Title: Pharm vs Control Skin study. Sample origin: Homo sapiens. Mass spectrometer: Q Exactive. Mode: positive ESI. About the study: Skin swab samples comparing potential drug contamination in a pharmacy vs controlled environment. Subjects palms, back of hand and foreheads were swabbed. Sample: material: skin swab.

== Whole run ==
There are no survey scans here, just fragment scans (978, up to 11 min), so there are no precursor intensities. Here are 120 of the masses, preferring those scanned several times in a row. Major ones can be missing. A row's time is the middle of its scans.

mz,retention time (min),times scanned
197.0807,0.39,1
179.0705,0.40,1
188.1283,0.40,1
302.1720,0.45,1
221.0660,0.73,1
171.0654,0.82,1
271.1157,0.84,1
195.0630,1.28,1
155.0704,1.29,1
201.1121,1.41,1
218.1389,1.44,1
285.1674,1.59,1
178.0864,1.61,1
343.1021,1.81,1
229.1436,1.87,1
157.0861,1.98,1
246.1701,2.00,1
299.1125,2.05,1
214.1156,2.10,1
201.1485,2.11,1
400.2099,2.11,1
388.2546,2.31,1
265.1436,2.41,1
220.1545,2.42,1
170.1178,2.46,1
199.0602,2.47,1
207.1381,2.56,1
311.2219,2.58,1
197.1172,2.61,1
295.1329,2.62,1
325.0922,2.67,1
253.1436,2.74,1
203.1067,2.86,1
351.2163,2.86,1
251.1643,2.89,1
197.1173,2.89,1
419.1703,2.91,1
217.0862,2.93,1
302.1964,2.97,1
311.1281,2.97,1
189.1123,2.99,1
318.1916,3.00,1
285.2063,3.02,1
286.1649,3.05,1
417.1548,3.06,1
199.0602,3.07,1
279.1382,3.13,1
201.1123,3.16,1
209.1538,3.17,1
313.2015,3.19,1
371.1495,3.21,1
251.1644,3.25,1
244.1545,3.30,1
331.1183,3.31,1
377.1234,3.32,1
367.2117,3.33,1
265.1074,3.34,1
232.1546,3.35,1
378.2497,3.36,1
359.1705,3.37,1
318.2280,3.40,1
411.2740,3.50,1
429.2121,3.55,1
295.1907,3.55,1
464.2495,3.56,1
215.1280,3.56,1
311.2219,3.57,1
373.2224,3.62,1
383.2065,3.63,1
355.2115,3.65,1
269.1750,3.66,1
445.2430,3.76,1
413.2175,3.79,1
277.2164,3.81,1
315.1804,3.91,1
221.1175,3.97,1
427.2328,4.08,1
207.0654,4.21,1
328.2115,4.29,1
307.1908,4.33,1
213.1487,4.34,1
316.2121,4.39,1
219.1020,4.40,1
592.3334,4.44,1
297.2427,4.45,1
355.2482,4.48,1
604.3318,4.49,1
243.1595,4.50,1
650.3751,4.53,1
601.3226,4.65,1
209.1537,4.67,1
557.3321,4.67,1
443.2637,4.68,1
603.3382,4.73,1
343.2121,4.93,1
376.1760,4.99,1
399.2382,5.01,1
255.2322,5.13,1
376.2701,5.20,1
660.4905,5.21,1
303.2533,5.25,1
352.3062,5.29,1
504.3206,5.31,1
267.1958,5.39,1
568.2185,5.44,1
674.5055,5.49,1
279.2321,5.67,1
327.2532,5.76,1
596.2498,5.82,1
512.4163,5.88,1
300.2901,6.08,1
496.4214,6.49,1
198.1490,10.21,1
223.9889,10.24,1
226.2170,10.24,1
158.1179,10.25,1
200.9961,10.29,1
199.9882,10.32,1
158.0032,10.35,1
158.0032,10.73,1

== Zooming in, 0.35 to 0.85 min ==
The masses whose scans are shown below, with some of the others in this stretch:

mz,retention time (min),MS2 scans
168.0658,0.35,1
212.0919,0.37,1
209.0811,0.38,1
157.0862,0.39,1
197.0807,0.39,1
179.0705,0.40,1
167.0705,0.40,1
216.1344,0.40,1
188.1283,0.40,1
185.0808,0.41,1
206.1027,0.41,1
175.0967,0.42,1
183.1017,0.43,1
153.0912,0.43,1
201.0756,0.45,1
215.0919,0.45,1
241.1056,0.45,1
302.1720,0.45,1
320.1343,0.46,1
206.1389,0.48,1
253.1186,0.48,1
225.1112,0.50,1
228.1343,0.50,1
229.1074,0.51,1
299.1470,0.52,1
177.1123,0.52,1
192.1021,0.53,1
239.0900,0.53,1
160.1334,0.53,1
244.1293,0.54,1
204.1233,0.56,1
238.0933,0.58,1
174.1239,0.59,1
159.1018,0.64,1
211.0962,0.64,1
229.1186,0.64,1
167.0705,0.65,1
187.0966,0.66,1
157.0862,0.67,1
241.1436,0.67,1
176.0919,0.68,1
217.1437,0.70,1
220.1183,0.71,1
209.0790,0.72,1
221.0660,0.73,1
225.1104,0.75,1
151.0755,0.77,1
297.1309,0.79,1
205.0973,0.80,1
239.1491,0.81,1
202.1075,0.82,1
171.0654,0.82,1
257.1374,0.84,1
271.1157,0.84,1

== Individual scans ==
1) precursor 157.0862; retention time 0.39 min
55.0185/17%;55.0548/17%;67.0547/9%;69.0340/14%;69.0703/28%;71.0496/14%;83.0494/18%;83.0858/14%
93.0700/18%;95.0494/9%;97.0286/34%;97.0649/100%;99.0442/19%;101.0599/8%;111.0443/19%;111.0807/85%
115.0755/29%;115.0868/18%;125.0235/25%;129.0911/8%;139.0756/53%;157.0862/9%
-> Composition C8H13O3+; not identified further.
Peak assignments: 55.0185 C3H3O+ | 55.0548 C4H7+ | 67.0547 C5H7+ (loss of C3H6O3) | 69.0340 C4H5O+ (loss of C4H8O2) | 69.0703 C5H9+ (loss of C3H4O3) | 71.0496 C4H7O+ (loss of C4H6O2) | 83.0494 C5H7O+ (loss of C3H6O2) | 83.0858 C6H11+ (loss of C2H2O3) | 93.0700 C7H9+ (loss of CH2O2 + H2O) | 95.0494 C6H7O+ (loss of C2H6O2) | 97.0286 C5H5O2+ (loss of C3H8O) | 97.0649 C6H9O+ (loss of C2H4O2) | 99.0442 C5H7O2+ (loss of C3H6O) | 101.0599 C5H9O2+ (loss of C3H4O) | 111.0443 C6H7O2+ (loss of C2H6O) | 111.0807 C7H11O+ (loss of CH2O2) | 115.0755 C6H11O2+ (loss of C2H2O) | 129.0911 C7H13O2+ (loss of CO) | 139.0756 C8H11O2+ (loss of H2O) | 157.0862 C8H13O3+ precursor

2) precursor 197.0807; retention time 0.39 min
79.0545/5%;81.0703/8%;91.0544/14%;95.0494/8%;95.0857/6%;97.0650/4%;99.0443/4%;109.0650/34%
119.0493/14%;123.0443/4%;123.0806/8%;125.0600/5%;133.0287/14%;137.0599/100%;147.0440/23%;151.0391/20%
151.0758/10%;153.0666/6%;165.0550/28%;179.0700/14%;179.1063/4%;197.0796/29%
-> Composition C10H13O4+; not identified further.
Peak assignments: 79.0545 C6H7+ | 81.0703 C6H9+ | 91.0544 C7H7+ | 95.0494 C6H7O+ | 95.0857 C7H11+ | 97.0650 C6H9O+ | 99.0443 C5H7O2+ (loss of C5H6O2) | 109.0650 C7H9O+ (loss of C3H4O3) | 119.0493 C8H7O+ (loss of C2H6O3) | 123.0443 C7H7O2+ (loss of C3H6O2) | 125.0600 C7H9O2+ (loss of C3H4O2) | 133.0287 C8H5O2+ | 137.0599 C8H9O2+ (loss of C2H4O2) | 147.0440 C9H7O2+ | 151.0391 C8H7O3+ (loss of C2H6O) | 151.0758 C9H11O2+ (loss of CH2O2) | 165.0550 C9H9O3+ (loss of CH4O) | 179.0700 C10H11O3+ (loss of H2O) | 197.0796 C10H13O4+ precursor

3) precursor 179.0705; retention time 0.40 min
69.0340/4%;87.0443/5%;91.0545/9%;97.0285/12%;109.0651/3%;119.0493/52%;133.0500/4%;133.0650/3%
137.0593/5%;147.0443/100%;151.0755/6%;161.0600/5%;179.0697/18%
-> Composition C10H11O3+; not identified further.
Peak assignments: 69.0340 C4H5O+ | 87.0443 C4H7O2+ (loss of C6H4O) | 91.0545 C7H7+ (loss of C3H4O3) | 97.0285 C5H5O2+ (loss of C5H6O) | 119.0493 C8H7O+ (loss of C2H4O2) | 137.0593 C8H9O2+ (loss of C2H2O) | 147.0443 C9H7O2+ (loss of CH4O) | 151.0755 C9H11O2+ (loss of CO) | 161.0600 C10H9O2+ (loss of H2O) | 179.0697 C10H11O3+ precursor

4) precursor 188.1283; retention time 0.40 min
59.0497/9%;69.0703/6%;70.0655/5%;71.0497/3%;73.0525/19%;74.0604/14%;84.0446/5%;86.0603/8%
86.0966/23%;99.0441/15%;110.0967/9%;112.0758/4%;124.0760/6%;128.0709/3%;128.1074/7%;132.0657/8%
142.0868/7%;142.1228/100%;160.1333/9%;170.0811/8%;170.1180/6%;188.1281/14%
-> Composition C9H18NO3+; not identified further.
Peak assignments: 59.0497 C3H7O+ | 69.0703 C5H9+ | 70.0655 C4H8N+ | 74.0604 C3H8NO+ | 84.0446 C4H6NO+ | 86.0603 C4H8NO+ | 86.0966 C5H12N+ | 99.0441 C5H7O2+ (loss of C4H11NO) | 110.0967 C7H12N+ (loss of C2H6O3) | 112.0758 C6H10NO+ (loss of C3H8O2) | 124.0760 C7H10NO+ | 128.1074 C7H14NO+ (loss of C2H4O2) | 132.0657 C5H10NO3+ (loss of C4H8) | 142.0868 C7H12NO2+ (loss of C2H6O) | 142.1228 C8H16NO+ (loss of CH2O2) | 160.1333 C8H18NO2+ (loss of CO) | 170.1180 C9H16NO2+ (loss of H2O) | 188.1281 C9H18NO3+ precursor

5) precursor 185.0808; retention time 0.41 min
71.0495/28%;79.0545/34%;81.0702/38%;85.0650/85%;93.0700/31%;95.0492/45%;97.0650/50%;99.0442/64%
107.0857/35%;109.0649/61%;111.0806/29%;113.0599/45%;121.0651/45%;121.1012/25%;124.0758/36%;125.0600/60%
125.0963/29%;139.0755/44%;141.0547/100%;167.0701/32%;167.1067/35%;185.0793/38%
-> Composition C9H13O4+; not identified further.
Peak assignments: 71.0495 C4H7O+ | 79.0545 C6H7+ | 81.0702 C6H9+ | 85.0650 C5H9O+ | 93.0700 C7H9+ (loss of C2H4O4) | 95.0492 C6H7O+ (loss of C3H6O3) | 97.0650 C6H9O+ (loss of C3H4O3) | 99.0442 C5H7O2+ (loss of C4H6O2) | 107.0857 C8H11+ (loss of CH2O4) | 109.0649 C7H9O+ (loss of C2H4O3) | 111.0806 C7H11O+ (loss of C2H2O3) | 113.0599 C6H9O2+ (loss of C3H4O2) | 121.0651 C8H9O+ (loss of CH2O2 + H2O) | 125.0600 C7H9O2+ (loss of C2H4O2) | 139.0755 C8H11O2+ (loss of CH2O2) | 141.0547 C7H9O3+ (loss of C2H4O) | 167.0701 C9H11O3+ (loss of H2O) | 185.0793 C9H13O4+ precursor

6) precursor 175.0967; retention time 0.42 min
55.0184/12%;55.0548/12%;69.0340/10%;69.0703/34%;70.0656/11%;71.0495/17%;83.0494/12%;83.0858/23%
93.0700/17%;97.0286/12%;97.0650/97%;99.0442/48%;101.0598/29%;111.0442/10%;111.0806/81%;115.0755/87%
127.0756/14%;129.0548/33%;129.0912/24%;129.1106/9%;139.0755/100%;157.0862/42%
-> Best formula C8H14O4 as [M+H]+; not identified further.
Peak assignments: 55.0184 C3H3O+ | 55.0548 C4H7+ | 69.0340 C4H5O+ | 69.0703 C5H9+ | 71.0495 C4H7O+ | 83.0494 C5H7O+ (loss of C3H8O3) | 83.0858 C6H11+ (loss of C2H4O4) | 93.0700 C7H9+ | 97.0286 C5H5O2+ | 97.0650 C6H9O+ (loss of C2H6O3) | 99.0442 C5H7O2+ (loss of C3H8O2) | 101.0598 C5H9O2+ (loss of C3H6O2) | 111.0442 C6H7O2+ | 111.0806 C7H11O+ (loss of CH2O2 + H2O) | 115.0755 C6H11O2+ (loss of C2H4O2) | 127.0756 C7H11O2+ (loss of CH4O2) | 129.0548 C6H9O3+ (loss of C2H6O) | 129.0912 C7H13O2+ (loss of CH2O2) | 139.0755 C8H11O2+ (loss of 2 H2O) | 157.0862 C8H13O3+ (loss of H2O)

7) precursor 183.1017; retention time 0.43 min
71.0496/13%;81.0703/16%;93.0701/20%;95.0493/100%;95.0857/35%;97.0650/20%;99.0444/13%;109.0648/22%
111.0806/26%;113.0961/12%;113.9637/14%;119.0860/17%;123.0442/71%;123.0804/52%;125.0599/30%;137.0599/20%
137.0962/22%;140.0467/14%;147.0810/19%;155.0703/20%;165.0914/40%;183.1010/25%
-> Composition C10H15O3+; not identified further.
Peak assignments: 71.0496 C4H7O+ | 81.0703 C6H9+ | 93.0701 C7H9+ (loss of C3H6O3) | 95.0493 C6H7O+ (loss of C4H8O2) | 95.0857 C7H11+ (loss of C3H4O3) | 97.0650 C6H9O+ (loss of C4H6O2) | 99.0444 C5H7O2+ (loss of C5H8O) | 109.0648 C7H9O+ (loss of C3H6O2) | 111.0806 C7H11O+ (loss of C3H4O2) | 113.0961 C7H13O+ (loss of C3H2O2) | 119.0860 C9H11+ (loss of CH2O2 + H2O) | 123.0442 C7H7O2+ (loss of C3H8O) | 125.0599 C7H9O2+ (loss of C3H6O) | 137.0599 C8H9O2+ (loss of C2H6O) | 137.0962 C9H13O+ (loss of CH2O2) | 140.0467 C7H8O3+• | 147.0810 C10H11O+ (loss of 2 H2O) | 155.0703 C8H11O3+ (loss of C2H4) | 165.0914 C10H13O2+ (loss of H2O) | 183.1010 C10H15O3+ precursor

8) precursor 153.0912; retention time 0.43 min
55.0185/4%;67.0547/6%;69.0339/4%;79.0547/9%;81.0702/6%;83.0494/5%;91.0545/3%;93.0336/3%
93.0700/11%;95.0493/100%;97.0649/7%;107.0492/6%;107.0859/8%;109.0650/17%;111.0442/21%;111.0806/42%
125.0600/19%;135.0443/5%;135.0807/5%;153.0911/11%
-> Composition C9H13O2+; not identified further.
Peak assignments: 67.0547 C5H7+ (loss of C4H6O2) | 79.0547 C6H7+ (loss of C3H6O2) | 81.0702 C6H9+ (loss of C3H4O2) | 83.0494 C5H7O+ (loss of C4H6O) | 93.0700 C7H9+ (loss of C2H4O2) | 95.0493 C6H7O+ (loss of C3H6O) | 97.0649 C6H9O+ (loss of C3H4O) | 107.0492 C7H7O+ (loss of C2H6O) | 107.0859 C8H11+ (loss of CH2O2) | 109.0650 C7H9O+ (loss of C2H4O) | 111.0442 C6H7O2+ (loss of C3H6) | 111.0806 C7H11O+ (loss of C2H2O) | 125.0600 C7H9O2+ (loss of C2H4) | 135.0807 C9H11O+ (loss of H2O) | 153.0911 C9H13O2+ precursor

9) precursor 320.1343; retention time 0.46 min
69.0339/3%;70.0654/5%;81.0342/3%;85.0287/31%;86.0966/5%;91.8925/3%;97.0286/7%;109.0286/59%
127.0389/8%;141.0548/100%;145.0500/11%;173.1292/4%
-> Composition C13H22NO8+; not identified further. Class: Organooxygen compounds.
Peak assignments: 85.0287 C4H5O2+ | 97.0286 C5H5O2+ | 109.0286 C6H5O2+ | 127.0389 C6H7O3+ | 141.0548 C7H9O3+ | 145.0500 C6H9O4+

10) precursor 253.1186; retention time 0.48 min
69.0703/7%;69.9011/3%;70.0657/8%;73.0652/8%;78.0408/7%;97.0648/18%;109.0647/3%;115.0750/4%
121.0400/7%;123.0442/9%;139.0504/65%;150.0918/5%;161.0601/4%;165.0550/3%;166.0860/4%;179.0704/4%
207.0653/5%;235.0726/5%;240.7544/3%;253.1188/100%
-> C12H17N2O4+; most likely C12H16N2O4 as [M+H]+. No structure assigned.
Peak assignments: 69.0703 C5H9+ | 70.0657 C4H8N+ | 73.0652 C4H9O+ | 97.0648 C6H9O+ | 109.0647 C7H9O+ | 115.0750 C6H11O2+ | 121.0400 C6H5N2O+ | 123.0442 C7H7O2+ | 139.0504 C6H7N2O2+ | 150.0918 C9H12NO+ | 161.0601 C10H9O2+ (loss of C2H8N2O2) | 165.0550 C9H9O3+ (loss of C3H8N2O) | 166.0860 C9H12NO2+ (loss of C3H5NO2) | 179.0704 C10H11O3+ (loss of C2H6N2O) | 207.0653 C11H11O4+ (loss of CH6N2) | 253.1188 C12H17N2O4+ precursor

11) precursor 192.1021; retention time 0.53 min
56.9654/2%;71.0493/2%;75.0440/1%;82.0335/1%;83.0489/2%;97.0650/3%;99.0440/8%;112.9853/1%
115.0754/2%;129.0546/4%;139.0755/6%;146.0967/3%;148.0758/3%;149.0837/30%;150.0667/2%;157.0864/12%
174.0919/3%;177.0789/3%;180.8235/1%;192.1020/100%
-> Composition C11H14NO2+; not identified further.
Peak assignments: 71.0493 C4H7O+ | 75.0440 C3H7O2+ | 83.0489 C5H7O+ | 97.0650 C6H9O+ (loss of C5H5NO) | 99.0440 C5H7O2+ (loss of C6H7N) | 115.0754 C6H11O2+ (loss of C5H3N) | 139.0755 C8H11O2+ (loss of C3H3N) | 146.0967 C10H12N+ (loss of CH2O2) | 148.0758 C9H10NO+ (loss of C2H4O) | 149.0837 C9H11NO+• | 174.0919 C11H12NO+ (loss of H2O) | 192.1020 C11H14NO2+ precursor

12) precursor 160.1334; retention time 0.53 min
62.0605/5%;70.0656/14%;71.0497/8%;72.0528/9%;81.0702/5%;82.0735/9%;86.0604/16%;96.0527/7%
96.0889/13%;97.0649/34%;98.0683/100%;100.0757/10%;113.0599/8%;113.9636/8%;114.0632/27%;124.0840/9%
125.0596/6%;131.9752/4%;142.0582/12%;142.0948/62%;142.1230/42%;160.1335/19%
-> Ion formula probably C8H18NO2+. Some main peaks are unassigned, so the spectrum may be mixed.

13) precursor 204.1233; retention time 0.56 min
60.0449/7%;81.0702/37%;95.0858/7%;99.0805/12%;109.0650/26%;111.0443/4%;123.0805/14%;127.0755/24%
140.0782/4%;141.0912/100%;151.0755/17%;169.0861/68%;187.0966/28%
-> Composition C9H18NO4+; not identified further.
Peak assignments: 81.0702 C6H9+ | 95.0858 C7H11+ | 99.0805 C6H11O+ | 109.0650 C7H9O+ | 127.0755 C7H11O2+ (loss of C2H7NO2) | 141.0912 C8H13O2+ (loss of CH5NO2) | 151.0755 C9H11O2+ (loss of 2 H2O + NH3) | 169.0861 C9H13O3+ (loss of H2O + NH3) | 187.0966 C9H15O4+ (loss of NH3)

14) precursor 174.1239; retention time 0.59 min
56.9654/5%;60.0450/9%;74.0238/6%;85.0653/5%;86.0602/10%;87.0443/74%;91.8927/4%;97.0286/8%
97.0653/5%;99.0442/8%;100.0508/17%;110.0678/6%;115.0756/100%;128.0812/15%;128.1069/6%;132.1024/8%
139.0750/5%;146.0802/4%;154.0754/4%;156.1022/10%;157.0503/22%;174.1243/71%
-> C7H16N3O2+; most likely C7H15N3O2 as [M+H]+. No structure assigned. Class: Carboxylic acids and derivatives.
Candidates for C7H15N3O2 [M+H]+, with the chance of each: ethyl 4-(diaminomethylideneamino)butanoate, CCOC(=O)CCCNC(=N)N (in silico): 0.17 | something else: 0.83
Peak assignments: 60.0450 C2H6NO+ | 74.0238 C2H4NO2+ | 85.0653 C5H9O+ (loss of C2H7N3O) | 86.0602 C4H8NO+ (loss of C3H8N2O) | 87.0443 C4H7O2+ (loss of C3H9N3) | 97.0653 C6H9O+ (loss of CH7N3O) | 99.0442 C5H7O2+ (loss of C2H9N3) | 100.0508 C3H6N3O+ (loss of C4H10O) | 115.0756 C6H11O2+ (loss of CH5N3) | 128.0812 C5H10N3O+ (loss of C2H6O) | 132.1024 C6H14NO2+ (loss of CH2N2) | 174.1243 C7H16N3O2+ precursor

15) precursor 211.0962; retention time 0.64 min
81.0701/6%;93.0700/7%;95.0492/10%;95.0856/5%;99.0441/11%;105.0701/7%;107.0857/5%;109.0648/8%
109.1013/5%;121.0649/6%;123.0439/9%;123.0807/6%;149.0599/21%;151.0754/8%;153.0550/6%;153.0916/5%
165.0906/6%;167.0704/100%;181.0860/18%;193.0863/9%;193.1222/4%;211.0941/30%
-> Ion formula probably C11H15O4+. Another ion of the same compound would help confirm this.
Peak assignments: 81.0701 C6H9+ | 93.0700 C7H9+ | 95.0492 C6H7O+ | 95.0856 C7H11+ | 99.0441 C5H7O2+ | 105.0701 C8H9+ | 107.0857 C8H11+ | 109.0648 C7H9O+ | 109.1013 C8H13+ | 121.0649 C8H9O+ (loss of C3H6O3) | 123.0439 C7H7O2+ (loss of C4H8O2) | 149.0599 C9H9O2+ (loss of C2H6O2) | 151.0754 C9H11O2+ (loss of C2H4O2) | 153.0550 C8H9O3+ (loss of C3H6O) | 153.0916 C9H13O2+ (loss of C2H2O2) | 165.0906 C10H13O2+ (loss of CH2O2) | 167.0704 C9H11O3+ (loss of C2H4O) | 181.0860 C10H13O3+ (loss of CH2O) | 193.0863 C11H13O3+ (loss of H2O)

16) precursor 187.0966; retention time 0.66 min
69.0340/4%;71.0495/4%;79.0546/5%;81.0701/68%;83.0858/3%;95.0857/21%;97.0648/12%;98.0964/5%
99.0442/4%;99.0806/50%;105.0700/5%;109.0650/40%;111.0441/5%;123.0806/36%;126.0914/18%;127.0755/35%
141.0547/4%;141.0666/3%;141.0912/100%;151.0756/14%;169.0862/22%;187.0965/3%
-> C9H15O4+; most likely C9H14O4 as [M+H]+. No structure assigned.
Peak assignments: 69.0340 C4H5O+ | 71.0495 C4H7O+ | 79.0546 C6H7+ | 81.0701 C6H9+ | 95.0857 C7H11+ (loss of C2H4O4) | 97.0648 C6H9O+ (loss of C3H6O3) | 99.0806 C6H11O+ (loss of C3H4O3) | 105.0700 C8H9+ | 109.0650 C7H9O+ (loss of C2H6O3) | 111.0441 C6H7O2+ (loss of C3H8O2) | 127.0755 C7H11O2+ (loss of C2H4O2) | 141.0912 C8H13O2+ (loss of CH2O2) | 151.0756 C9H11O2+ (loss of 2 H2O) | 169.0862 C9H13O3+ (loss of H2O) | 187.0965 C9H15O4+ precursor

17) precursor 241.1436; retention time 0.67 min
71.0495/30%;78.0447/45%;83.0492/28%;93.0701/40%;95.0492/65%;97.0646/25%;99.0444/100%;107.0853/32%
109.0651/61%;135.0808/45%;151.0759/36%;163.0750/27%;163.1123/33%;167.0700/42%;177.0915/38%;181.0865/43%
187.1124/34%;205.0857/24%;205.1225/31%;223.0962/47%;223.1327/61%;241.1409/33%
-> C13H21O4+; most likely C13H20O4 as [M+H]+. No structure assigned.
Peak assignments: 71.0495 C4H7O+ | 83.0492 C5H7O+ | 93.0701 C7H9+ | 95.0492 C6H7O+ | 97.0646 C6H9O+ | 99.0444 C5H7O2+ | 107.0853 C8H11+ | 109.0651 C7H9O+ | 135.0808 C9H11O+ | 151.0759 C9H11O2+ (loss of C4H10O2) | 163.0750 C10H11O2+ | 163.1123 C11H15O+ (loss of C2H6O3) | 167.0700 C9H11O3+ (loss of C4H10O) | 177.0915 C11H13O2+ | 181.0865 C10H13O3+ (loss of C3H8O) | 187.1124 C13H15O+ (loss of 3 H2O) | 205.1225 C13H17O2+ (loss of 2 H2O) | 223.1327 C13H19O3+ (loss of H2O) | 241.1409 C13H21O4+ precursor

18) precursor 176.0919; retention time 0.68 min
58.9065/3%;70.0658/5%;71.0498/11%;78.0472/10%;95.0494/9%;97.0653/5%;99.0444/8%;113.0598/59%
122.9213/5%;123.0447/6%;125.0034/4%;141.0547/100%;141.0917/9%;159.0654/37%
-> C7H14NO4+; most likely C7H10O4 as [M+NH4]+. No structure assigned.
Peak assignments: 71.0498 C4H7O+ | 78.0472 C6H6+• | 95.0494 C6H7O+ | 97.0653 C6H9O+ (loss of CH5NO3) | 99.0444 C5H7O2+ (loss of C2H7NO2) | 113.0598 C6H9O2+ (loss of CH5NO2) | 123.0447 C7H7O2+ (loss of 2 H2O + NH3) | 141.0547 C7H9O3+ (loss of H2O + NH3) | 159.0654 C7H11O4+ (loss of NH3)

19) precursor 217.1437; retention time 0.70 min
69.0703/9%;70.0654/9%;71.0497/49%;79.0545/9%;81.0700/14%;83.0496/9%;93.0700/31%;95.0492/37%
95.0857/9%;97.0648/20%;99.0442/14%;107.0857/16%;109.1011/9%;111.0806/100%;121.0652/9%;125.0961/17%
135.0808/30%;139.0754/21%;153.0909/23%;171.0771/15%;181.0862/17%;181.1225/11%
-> C11H21O4+; most likely C11H20O4 as [M+H]+. No structure assigned.
Candidates for C11H20O4 [M+H]+, with the chance of each: Undecanedioic acid, O=C(O)CCCCCCCCCC(=O)O: 0.12 | something else: 0.88
Peak assignments: 69.0703 C5H9+ | 71.0497 C4H7O+ | 79.0545 C6H7+ | 81.0700 C6H9+ | 83.0496 C5H7O+ | 93.0700 C7H9+ | 95.0492 C6H7O+ | 95.0857 C7H11+ | 97.0648 C6H9O+ | 99.0442 C5H7O2+ | 107.0857 C8H11+ | 109.1011 C8H13+ | 111.0806 C7H11O+ | 121.0652 C8H9O+ | 125.0961 C8H13O+ (loss of C3H8O3) | 135.0808 C9H11O+ | 139.0754 C8H11O2+ | 153.0909 C9H13O2+ | 181.1225 C11H17O2+ (loss of 2 H2O)

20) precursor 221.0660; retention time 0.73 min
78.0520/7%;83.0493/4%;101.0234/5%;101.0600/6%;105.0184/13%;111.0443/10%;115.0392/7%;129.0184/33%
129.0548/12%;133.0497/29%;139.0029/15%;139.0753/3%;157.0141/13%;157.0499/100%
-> C8H13O7+; most likely C8H12O7 as [M+H]+. No structure assigned. Class: Carboxylic acids and derivatives.
Candidates for C8H12O7 [M+H]+, with the chance of each: 2-(2-ethoxy-2-oxoethyl)-2-hydroxybutanedioic acid, CCOC(=O)CC(O)(CC(=O)O)C(=O)O: 0.07 | 2-ethoxypropane-1,2,3-tricarboxylic acid, CCOC(CC(=O)O)(CC(=O)O)C(=O)O: 0.03 | 3-ethoxycarbonyl-3-hydroxypentanedioic acid, CCOC(=O)C(O)(CC(=O)O)CC(=O)O: 0.03 | something else: 0.87
Peak assignments: 101.0234 C4H5O3+ | 101.0600 C5H9O2+ | 105.0184 C3H5O4+ | 111.0443 C6H7O2+ | 115.0392 C5H7O3+ | 129.0184 C5H5O4+ (loss of C3H8O3) | 129.0548 C6H9O3+ (loss of C2H4O4) | 133.0497 C5H9O4+ (loss of C3H4O3) | 157.0141 C6H5O5+ | 157.0499 C7H9O4+ (loss of CH2O2 + H2O)

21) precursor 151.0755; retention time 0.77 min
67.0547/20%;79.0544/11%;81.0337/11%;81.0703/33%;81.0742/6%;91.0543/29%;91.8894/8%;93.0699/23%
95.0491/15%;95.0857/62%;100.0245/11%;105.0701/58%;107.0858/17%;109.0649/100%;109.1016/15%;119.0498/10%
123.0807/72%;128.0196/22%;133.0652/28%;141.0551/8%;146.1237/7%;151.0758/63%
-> Composition C9H11O2+; not identified further.
Peak assignments: 67.0547 C5H7+ (loss of C4H4O2) | 79.0544 C6H7+ (loss of C3H4O2) | 81.0337 C5H5O+ (loss of C4H6O) | 81.0703 C6H9+ (loss of C3H2O2) | 91.0543 C7H7+ (loss of C2H4O2) | 93.0699 C7H9+ (loss of C2H2O2) | 95.0491 C6H7O+ (loss of C3H4O) | 95.0857 C7H11+ (loss of C2O2) | 105.0701 C8H9+ (loss of CH2O2) | 107.0858 C8H11+ (loss of CO2) | 109.0649 C7H9O+ (loss of C2H2O) | 119.0498 C8H7O+ (loss of CH4O) | 133.0652 C9H9O+ (loss of H2O) | 151.0758 C9H11O2+ precursor

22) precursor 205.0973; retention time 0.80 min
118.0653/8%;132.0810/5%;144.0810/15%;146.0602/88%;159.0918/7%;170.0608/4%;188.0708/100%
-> [M+H]+, C11H12N2O2, c1cccc2c(CC(N)C(=O)O)c[nH]c12, Tryptophan [level 2] Could also be O=C(O)CNCc1c[nH]c2ccccc12. Class: Organoheterocyclic compounds > Indoles and derivatives.
Peak assignments: 118.0653 C8H8N+ (loss of C3H5NO2) | 132.0810 C9H10N+ (loss of C2H3NO2) | 144.0810 C10H10N+ (loss of CH3NO2) | 146.0602 C9H8NO+ (loss of C2H5NO) | 159.0918 C10H11N2+ (loss of CH2O2) | 170.0608 C11H8NO+ (loss of H2O + NH3) | 188.0708 C11H10NO2+ (loss of NH3)

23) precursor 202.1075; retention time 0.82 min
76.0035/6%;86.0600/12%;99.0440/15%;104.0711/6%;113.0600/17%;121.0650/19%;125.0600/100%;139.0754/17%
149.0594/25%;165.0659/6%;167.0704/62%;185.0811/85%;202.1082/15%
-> Composition C9H16NO4+; not identified further.
Peak assignments: 99.0440 C5H7O2+ | 113.0600 C6H9O2+ (loss of C3H7NO2) | 121.0650 C8H9O+ | 125.0600 C7H9O2+ (loss of C2H7NO2) | 139.0754 C8H11O2+ (loss of CH5NO2) | 149.0594 C9H9O2+ (loss of 2 H2O + NH3) | 167.0704 C9H11O3+ (loss of H2O + NH3) | 185.0811 C9H13O4+ (loss of NH3) | 202.1082 C9H16NO4+ precursor

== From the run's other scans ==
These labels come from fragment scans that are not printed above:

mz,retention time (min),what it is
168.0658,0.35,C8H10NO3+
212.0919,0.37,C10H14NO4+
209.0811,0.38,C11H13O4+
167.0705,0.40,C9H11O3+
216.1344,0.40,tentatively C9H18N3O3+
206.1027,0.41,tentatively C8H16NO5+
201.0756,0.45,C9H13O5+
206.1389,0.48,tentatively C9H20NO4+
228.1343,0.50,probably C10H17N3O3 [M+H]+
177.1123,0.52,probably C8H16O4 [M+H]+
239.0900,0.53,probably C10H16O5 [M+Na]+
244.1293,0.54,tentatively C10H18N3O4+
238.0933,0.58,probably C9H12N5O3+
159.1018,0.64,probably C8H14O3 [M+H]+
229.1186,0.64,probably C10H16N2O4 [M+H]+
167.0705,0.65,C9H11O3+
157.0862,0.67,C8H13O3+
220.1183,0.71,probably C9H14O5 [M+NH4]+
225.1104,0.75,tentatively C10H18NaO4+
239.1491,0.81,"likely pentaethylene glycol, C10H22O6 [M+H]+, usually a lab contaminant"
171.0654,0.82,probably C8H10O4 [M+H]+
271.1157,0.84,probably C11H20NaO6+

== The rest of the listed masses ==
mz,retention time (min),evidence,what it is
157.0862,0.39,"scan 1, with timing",probably [M+H-H2O]+ of the molecule that gives 175.0967 (C8H14O4)
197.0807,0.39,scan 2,C10H13O4+
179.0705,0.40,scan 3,C10H11O3+
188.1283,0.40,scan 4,C9H18NO3+
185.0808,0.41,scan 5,C9H13O4+
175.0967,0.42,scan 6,probably C8H14O4 [M+H]+
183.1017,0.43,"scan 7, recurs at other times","C10H15O3+ (perhaps background, or a peak's tail)"
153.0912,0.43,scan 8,C9H13O2+
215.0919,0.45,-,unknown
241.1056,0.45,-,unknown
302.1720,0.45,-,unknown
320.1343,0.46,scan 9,C13H22NO8+
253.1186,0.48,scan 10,probably C12H16N2O4 [M+H]+
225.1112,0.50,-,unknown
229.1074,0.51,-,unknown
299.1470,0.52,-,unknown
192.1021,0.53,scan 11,C11H14NO2+
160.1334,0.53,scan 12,tentatively C8H18NO2+ (the spectrum may be mixed)
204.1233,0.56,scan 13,C9H18NO4+
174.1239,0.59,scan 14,probably C7H15N3O2 [M+H]+
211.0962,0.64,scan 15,tentatively C11H15O4+
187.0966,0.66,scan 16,probably C9H14O4 [M+H]+
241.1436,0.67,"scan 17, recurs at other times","probably C13H20O4 [M+H]+ (perhaps background, or a peak's tail)"
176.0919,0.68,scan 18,probably C7H10O4 [M+NH4]+
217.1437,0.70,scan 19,probably C11H20O4 [M+H]+
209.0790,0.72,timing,probably [M+Na]+ of the molecule that gives 187.0966 (C9H14O4)
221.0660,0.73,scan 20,probably C8H12O7 [M+H]+
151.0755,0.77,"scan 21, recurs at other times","C9H11O2+ (perhaps background, or a peak's tail)"
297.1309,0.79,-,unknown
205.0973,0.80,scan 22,"putatively Tryptophan or an isomer, C11H12N2O2 [M+H]+"
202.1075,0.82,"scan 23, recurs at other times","C9H16NO4+ (perhaps background, or a peak's tail)"
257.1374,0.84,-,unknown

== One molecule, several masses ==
- At 0.42 min, 2 masses probably come from one molecule, C8H14O4: 175.0967 [M+H]+ and 157.0862 [M+H-H2O]+.
- At 0.66 min, 2 masses probably come from one molecule, C9H14O4: 187.0966 [M+H]+ and 209.0790 [M+Na]+.